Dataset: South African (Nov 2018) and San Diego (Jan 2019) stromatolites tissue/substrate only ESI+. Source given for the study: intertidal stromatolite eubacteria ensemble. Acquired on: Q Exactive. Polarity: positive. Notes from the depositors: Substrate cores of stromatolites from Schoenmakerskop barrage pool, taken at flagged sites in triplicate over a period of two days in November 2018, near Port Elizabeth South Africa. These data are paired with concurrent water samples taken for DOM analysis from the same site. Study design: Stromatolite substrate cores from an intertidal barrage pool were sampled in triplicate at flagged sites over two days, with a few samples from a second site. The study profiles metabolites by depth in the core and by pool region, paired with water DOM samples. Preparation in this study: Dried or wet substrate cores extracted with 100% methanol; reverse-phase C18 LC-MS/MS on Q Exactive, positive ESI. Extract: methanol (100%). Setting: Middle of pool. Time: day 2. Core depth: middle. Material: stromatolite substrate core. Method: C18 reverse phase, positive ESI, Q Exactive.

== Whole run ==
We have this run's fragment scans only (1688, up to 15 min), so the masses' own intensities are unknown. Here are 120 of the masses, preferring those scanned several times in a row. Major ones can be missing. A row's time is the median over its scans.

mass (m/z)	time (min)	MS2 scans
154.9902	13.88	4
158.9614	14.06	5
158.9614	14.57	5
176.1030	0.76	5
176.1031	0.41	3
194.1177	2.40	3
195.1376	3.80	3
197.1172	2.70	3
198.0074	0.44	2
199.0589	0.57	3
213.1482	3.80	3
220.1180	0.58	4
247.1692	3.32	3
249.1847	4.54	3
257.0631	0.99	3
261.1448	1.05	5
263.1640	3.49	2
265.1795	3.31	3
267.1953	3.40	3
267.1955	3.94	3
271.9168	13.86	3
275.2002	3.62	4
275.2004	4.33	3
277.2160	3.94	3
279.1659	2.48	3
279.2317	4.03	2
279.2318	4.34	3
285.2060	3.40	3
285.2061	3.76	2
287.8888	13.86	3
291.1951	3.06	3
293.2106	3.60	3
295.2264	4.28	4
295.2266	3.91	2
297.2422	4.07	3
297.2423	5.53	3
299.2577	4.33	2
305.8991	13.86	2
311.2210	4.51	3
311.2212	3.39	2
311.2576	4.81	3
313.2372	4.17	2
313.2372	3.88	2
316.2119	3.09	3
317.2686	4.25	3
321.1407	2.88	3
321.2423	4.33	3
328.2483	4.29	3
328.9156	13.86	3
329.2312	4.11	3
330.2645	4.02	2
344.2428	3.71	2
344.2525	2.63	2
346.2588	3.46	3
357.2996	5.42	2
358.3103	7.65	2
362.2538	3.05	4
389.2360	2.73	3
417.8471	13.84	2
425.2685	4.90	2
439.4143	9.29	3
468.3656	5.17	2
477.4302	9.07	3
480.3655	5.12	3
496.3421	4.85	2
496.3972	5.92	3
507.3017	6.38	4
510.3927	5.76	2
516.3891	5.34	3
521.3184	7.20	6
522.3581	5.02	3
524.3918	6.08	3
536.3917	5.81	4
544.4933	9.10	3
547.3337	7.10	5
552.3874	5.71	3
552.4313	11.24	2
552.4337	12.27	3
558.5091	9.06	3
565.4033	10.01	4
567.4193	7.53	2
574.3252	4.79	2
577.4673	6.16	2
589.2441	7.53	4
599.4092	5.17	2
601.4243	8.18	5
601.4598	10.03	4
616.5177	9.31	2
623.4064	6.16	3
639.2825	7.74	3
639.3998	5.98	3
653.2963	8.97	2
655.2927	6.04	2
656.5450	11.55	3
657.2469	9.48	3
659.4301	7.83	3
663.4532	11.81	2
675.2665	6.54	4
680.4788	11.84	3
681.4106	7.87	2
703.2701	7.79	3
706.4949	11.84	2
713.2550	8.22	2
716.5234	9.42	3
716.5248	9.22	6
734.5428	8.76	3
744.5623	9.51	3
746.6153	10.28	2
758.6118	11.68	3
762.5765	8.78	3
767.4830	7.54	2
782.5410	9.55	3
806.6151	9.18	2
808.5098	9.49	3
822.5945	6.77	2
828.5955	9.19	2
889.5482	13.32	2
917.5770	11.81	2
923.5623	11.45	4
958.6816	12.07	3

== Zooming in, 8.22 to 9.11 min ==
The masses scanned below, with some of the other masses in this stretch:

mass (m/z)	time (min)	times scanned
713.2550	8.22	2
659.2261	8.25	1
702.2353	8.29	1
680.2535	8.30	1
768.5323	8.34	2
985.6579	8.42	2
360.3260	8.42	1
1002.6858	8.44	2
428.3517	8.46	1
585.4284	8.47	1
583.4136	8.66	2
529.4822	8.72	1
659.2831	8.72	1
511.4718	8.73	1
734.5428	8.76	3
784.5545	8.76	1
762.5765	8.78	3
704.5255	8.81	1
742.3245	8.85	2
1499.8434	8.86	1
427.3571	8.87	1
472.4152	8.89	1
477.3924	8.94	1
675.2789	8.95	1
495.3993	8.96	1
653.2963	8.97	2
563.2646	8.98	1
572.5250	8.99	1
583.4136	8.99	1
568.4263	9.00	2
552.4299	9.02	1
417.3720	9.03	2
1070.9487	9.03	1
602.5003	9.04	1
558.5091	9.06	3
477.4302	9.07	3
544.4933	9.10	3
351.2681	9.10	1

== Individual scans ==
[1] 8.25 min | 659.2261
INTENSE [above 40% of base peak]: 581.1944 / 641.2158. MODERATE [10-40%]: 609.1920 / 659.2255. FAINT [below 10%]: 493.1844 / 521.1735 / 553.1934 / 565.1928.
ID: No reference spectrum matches. Ranked ion formulas (unconfirmed): C32H39N2O11S+ 0.50. Neutral losses: H2O to 641.2158.

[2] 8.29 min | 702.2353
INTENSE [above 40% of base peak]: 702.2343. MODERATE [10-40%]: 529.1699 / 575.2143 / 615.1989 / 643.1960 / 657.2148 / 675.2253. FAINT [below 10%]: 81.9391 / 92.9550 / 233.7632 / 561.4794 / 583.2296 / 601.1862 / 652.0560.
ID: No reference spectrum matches. No formula scored well. Neutral losses: HCN to 675.2253, CH3NO to 657.2148.

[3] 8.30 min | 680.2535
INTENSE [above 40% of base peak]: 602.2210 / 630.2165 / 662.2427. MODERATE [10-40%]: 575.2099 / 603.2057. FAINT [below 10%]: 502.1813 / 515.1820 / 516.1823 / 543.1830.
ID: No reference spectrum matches. Ranked ion formulas (unconfirmed): C30H43NNaO15+ 0.72. If right, neutral C30H43NO15, [M+Na]+. Neutral losses: H2O to 662.2427.

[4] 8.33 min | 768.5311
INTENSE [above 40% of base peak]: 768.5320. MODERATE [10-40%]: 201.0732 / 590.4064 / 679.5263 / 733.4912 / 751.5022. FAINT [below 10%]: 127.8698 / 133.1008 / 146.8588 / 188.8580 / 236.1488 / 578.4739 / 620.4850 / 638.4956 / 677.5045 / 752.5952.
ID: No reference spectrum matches. No formula scored well. Neutral losses: NH3 to 751.5022. Small ions: 133.1008 C10H13+.

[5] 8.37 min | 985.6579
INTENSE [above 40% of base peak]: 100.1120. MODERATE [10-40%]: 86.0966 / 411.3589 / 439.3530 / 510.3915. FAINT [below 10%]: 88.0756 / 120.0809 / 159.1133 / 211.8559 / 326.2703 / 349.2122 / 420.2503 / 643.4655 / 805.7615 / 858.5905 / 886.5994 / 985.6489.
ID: Tentatively CCCCCCCCCCC1OC(=O)C(CC(C)C)N(C)C(=O)C(C(C)C)NC(=O)C(Cc2ccccc2)NC(=O)C(C(C)CC)OC(=O)C(C(C)OC)NC(=O)C(C)NC(=O)C(CC(C)C)NC1=O or a related isomer (C53H88N6O11, [M+H]+). Confidence 0.51.
Structure candidates for C53H88N6O11 [M+H]+, most likely first:
  0.19 CCCCCCCCCCC1OC(=O)C(CC(C)C)N(C)C(=O)C(C(C)C)NC(=O)C(Cc2ccccc2)NC(=O)C(C(C)CC)OC(=O)C(C(C)OC)NC(=O)C(C)NC(=O)C(CC(C)C)NC1=O
  0.81 something else

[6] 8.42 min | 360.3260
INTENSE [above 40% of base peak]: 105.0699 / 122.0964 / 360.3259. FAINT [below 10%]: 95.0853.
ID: Likely formula C24H41NO ([M+H]+, ion C24H42NO+). Confidence 1.00.

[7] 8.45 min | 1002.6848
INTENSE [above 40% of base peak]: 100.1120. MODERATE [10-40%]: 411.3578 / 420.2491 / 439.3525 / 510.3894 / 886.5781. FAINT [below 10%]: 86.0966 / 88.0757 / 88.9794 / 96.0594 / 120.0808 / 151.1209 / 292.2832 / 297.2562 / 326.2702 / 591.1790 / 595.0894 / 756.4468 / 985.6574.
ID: Appears at about the same time as scan 5, and the two masses fit one molecule, C53H88N6O11, as [M+H]+ there and [M+NH4]+ here. So this ion is probably C53H92N7O11+.

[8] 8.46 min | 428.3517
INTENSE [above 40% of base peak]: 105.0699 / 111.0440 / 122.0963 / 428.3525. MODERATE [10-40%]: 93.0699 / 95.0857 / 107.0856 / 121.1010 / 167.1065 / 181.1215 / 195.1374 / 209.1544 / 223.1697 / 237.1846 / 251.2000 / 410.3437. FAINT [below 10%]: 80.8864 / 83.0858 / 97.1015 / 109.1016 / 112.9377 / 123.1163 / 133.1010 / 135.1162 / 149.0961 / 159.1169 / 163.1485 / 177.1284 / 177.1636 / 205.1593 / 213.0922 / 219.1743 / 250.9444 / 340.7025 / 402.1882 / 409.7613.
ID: Likely formula C28H45NO2 ([M+H]+, ion C28H46NO2+). Confidence 0.77.

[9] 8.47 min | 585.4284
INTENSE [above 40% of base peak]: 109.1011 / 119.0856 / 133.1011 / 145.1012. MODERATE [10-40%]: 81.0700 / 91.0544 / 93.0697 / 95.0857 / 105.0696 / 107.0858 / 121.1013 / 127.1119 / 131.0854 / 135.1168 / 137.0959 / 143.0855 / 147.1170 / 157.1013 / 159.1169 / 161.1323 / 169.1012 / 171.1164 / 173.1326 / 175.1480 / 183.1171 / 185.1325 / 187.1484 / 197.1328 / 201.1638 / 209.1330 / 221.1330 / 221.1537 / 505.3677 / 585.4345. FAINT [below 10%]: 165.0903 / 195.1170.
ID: Tentatively Antheraxanthin, CC(C=CC=C(C)C=CC1=C(C)CC(O)CC1(C)C)=CC=CC=C(C)C=CC=C(C)C=CC12OC1(C)CC(O)CC2(C)C or a related isomer (C40H56O3, [M+H]+). Confidence 0.64.

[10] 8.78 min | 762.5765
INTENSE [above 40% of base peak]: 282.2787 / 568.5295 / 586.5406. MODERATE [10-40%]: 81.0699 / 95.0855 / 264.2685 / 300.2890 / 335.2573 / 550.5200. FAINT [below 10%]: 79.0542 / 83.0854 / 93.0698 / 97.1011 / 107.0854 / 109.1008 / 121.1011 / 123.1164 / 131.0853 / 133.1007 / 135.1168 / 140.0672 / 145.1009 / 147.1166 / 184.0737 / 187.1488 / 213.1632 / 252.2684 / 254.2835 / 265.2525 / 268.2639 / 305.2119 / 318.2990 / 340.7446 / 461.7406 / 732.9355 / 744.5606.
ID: Tentative composition C41H80NO11+. Confidence 0.54.

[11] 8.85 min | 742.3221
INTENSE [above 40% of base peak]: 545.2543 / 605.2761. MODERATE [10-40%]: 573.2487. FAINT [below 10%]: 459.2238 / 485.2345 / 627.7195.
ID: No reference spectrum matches. Ranked ion formulas (unconfirmed): C42H48NO11+ 0.45; C30H52N3O18+ 0.13.

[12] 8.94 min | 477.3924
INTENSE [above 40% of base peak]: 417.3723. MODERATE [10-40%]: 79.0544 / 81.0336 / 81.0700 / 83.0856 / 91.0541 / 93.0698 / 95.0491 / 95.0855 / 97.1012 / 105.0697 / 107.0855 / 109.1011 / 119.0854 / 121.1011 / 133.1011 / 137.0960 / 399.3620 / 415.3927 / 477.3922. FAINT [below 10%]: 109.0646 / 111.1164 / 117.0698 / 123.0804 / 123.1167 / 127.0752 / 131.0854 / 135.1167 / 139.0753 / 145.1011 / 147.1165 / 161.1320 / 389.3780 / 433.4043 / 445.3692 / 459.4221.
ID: Likely formula C30H52O4 ([M+H]+, ion C30H53O4+). Confidence 0.82.

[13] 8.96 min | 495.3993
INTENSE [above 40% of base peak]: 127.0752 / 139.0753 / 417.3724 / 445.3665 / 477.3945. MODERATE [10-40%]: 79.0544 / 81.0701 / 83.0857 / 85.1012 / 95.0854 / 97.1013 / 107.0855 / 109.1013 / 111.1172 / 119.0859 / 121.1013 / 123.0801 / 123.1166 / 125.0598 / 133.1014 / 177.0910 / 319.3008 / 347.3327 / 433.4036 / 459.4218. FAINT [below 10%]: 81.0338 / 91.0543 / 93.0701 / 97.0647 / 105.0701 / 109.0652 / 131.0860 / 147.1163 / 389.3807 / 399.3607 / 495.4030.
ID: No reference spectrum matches. No formula scored well. Neutral losses: HCl to 459.4218. Small ions: 127.0752 C7H11O2+, 109.1013 C8H13+, 95.0854 C7H11+, 83.0857 C6H11+, 81.0701 C6H9+.

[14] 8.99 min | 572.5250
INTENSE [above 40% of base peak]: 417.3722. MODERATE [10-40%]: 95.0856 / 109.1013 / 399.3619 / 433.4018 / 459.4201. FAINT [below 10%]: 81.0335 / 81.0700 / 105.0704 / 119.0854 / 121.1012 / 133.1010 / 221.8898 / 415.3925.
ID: Tentative composition C34H70NO5+. A better scan would help confirm this. Some main peaks are unassigned, so the spectrum may be mixed.

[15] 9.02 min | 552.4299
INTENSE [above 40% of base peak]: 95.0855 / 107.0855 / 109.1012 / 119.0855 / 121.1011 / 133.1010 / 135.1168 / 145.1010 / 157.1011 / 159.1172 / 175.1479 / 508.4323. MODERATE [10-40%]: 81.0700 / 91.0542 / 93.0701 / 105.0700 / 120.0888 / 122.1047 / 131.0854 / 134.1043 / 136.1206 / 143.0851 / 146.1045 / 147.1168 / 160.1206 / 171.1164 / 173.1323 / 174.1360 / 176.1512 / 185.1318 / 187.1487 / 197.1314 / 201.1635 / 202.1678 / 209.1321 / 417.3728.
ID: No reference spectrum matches. No formula scored well. Small ions: 145.1010 C11H13+, 135.1168 C10H15+, 133.1010 C10H13+, 119.0855 C9H11+, 109.1012 C8H13+.

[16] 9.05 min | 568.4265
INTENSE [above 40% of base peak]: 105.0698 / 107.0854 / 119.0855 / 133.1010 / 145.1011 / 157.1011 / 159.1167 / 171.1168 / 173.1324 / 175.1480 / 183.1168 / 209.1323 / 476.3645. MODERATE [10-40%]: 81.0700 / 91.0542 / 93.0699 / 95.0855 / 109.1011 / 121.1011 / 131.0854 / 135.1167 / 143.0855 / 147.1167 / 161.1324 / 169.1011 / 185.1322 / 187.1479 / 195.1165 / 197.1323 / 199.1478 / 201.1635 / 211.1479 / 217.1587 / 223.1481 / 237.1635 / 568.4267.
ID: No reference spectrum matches. Ranked ion formulas (unconfirmed): C38H54N3O+ 0.17. Small ions: 159.1167 C12H15+, 157.1011 C12H13+, 145.1011 C11H13+, 133.1010 C10H13+, 119.0855 C9H11+.

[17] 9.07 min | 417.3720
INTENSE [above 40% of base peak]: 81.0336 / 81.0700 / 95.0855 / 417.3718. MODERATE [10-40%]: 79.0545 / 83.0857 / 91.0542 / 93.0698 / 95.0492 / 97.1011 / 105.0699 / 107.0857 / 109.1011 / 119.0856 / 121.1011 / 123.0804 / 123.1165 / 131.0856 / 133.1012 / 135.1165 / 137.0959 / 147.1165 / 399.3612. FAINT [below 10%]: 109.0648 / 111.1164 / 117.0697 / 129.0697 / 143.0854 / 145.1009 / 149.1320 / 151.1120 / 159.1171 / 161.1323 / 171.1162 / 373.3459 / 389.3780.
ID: Tentative composition C28H49O2+. Confidence 0.51.

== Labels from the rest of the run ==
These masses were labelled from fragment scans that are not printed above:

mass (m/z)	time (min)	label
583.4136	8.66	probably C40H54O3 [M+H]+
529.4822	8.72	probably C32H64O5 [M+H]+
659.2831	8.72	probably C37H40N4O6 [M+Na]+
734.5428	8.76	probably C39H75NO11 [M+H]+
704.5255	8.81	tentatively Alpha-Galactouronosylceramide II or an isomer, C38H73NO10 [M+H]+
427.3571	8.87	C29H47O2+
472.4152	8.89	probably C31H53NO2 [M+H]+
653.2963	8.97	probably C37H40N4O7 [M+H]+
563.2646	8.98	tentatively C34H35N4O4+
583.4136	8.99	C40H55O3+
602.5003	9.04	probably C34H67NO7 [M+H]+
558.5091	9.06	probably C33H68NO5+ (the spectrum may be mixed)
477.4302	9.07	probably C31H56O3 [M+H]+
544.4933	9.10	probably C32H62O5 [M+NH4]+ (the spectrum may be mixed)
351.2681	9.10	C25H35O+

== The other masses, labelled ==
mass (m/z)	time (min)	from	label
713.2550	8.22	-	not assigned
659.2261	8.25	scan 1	not assigned
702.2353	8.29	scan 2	not assigned
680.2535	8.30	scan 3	not assigned
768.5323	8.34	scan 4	not assigned
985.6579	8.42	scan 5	tentatively CCCCCCCCCCC1OC(=O)C(CC(C)C)N(C)C(=O)C(C(C)C)NC(=O)C(Cc2ccccc2)NC(=O)C(C(C)CC)OC(=O)C(C(C)OC)NC(=O)C(C)NC(=O)C(CC(C)C)NC1=O or an isomer, C53H88N6O11 [M+H]+
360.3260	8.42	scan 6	probably C24H41NO [M+H]+
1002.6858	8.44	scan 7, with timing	probably [M+NH4]+ of the molecule that gives 985.6579 (C53H88N6O11)
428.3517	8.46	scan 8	probably C28H45NO2 [M+H]+
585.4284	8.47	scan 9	tentatively Antheraxanthin or an isomer, C40H56O3 [M+H]+
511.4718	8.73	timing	probably [M+H-H2O]+ of the molecule that gives 529.4822 (C32H64O5)
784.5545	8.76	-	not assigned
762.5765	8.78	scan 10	tentatively C41H80NO11+
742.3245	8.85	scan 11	not assigned
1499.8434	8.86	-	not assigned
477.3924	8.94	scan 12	probably C30H52O4 [M+H]+
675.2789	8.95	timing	probably [M+Na]+ of the molecule that gives 653.2963 (C37H40N4O7)
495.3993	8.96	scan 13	not assigned
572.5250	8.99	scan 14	tentatively C34H70NO5+ (the spectrum may be mixed)
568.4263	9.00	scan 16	not assigned
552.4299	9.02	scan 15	not assigned
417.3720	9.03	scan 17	tentatively C28H49O2+
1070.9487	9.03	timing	probably [2M+NH4]+ of the molecule that gives 544.4933 (C32H62O5)

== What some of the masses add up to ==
- At 8.42 min, 2 masses probably come from one molecule, tentatively CCCCCCCCCCC1OC(=O)C(CC(C)C)N(C)C(=O)C(C(C)C)NC(=O)C(Cc2ccccc2)NC(=O)C(C(C)CC)OC(=O)C(C(C)OC)NC(=O)C(C)NC(=O)C(CC(C)C)NC1=O or an isomer (C53H88N6O11): 985.6579 [M+H]+ and 1002.6858 [M+NH4]+.
- At 8.72 min, 2 masses probably come from one molecule, C32H64O5: 529.4822 [M+H]+ and 511.4718 [M+H-H2O]+.
- At 8.97 min, 2 masses probably come from one molecule, C37H40N4O7: 653.2963 [M+H]+ and 675.2789 [M+Na]+.
- At 9.10 min, 2 masses probably come from one molecule, C32H62O5: 544.4933 [M+NH4]+ and 1070.9487 [2M+NH4]+.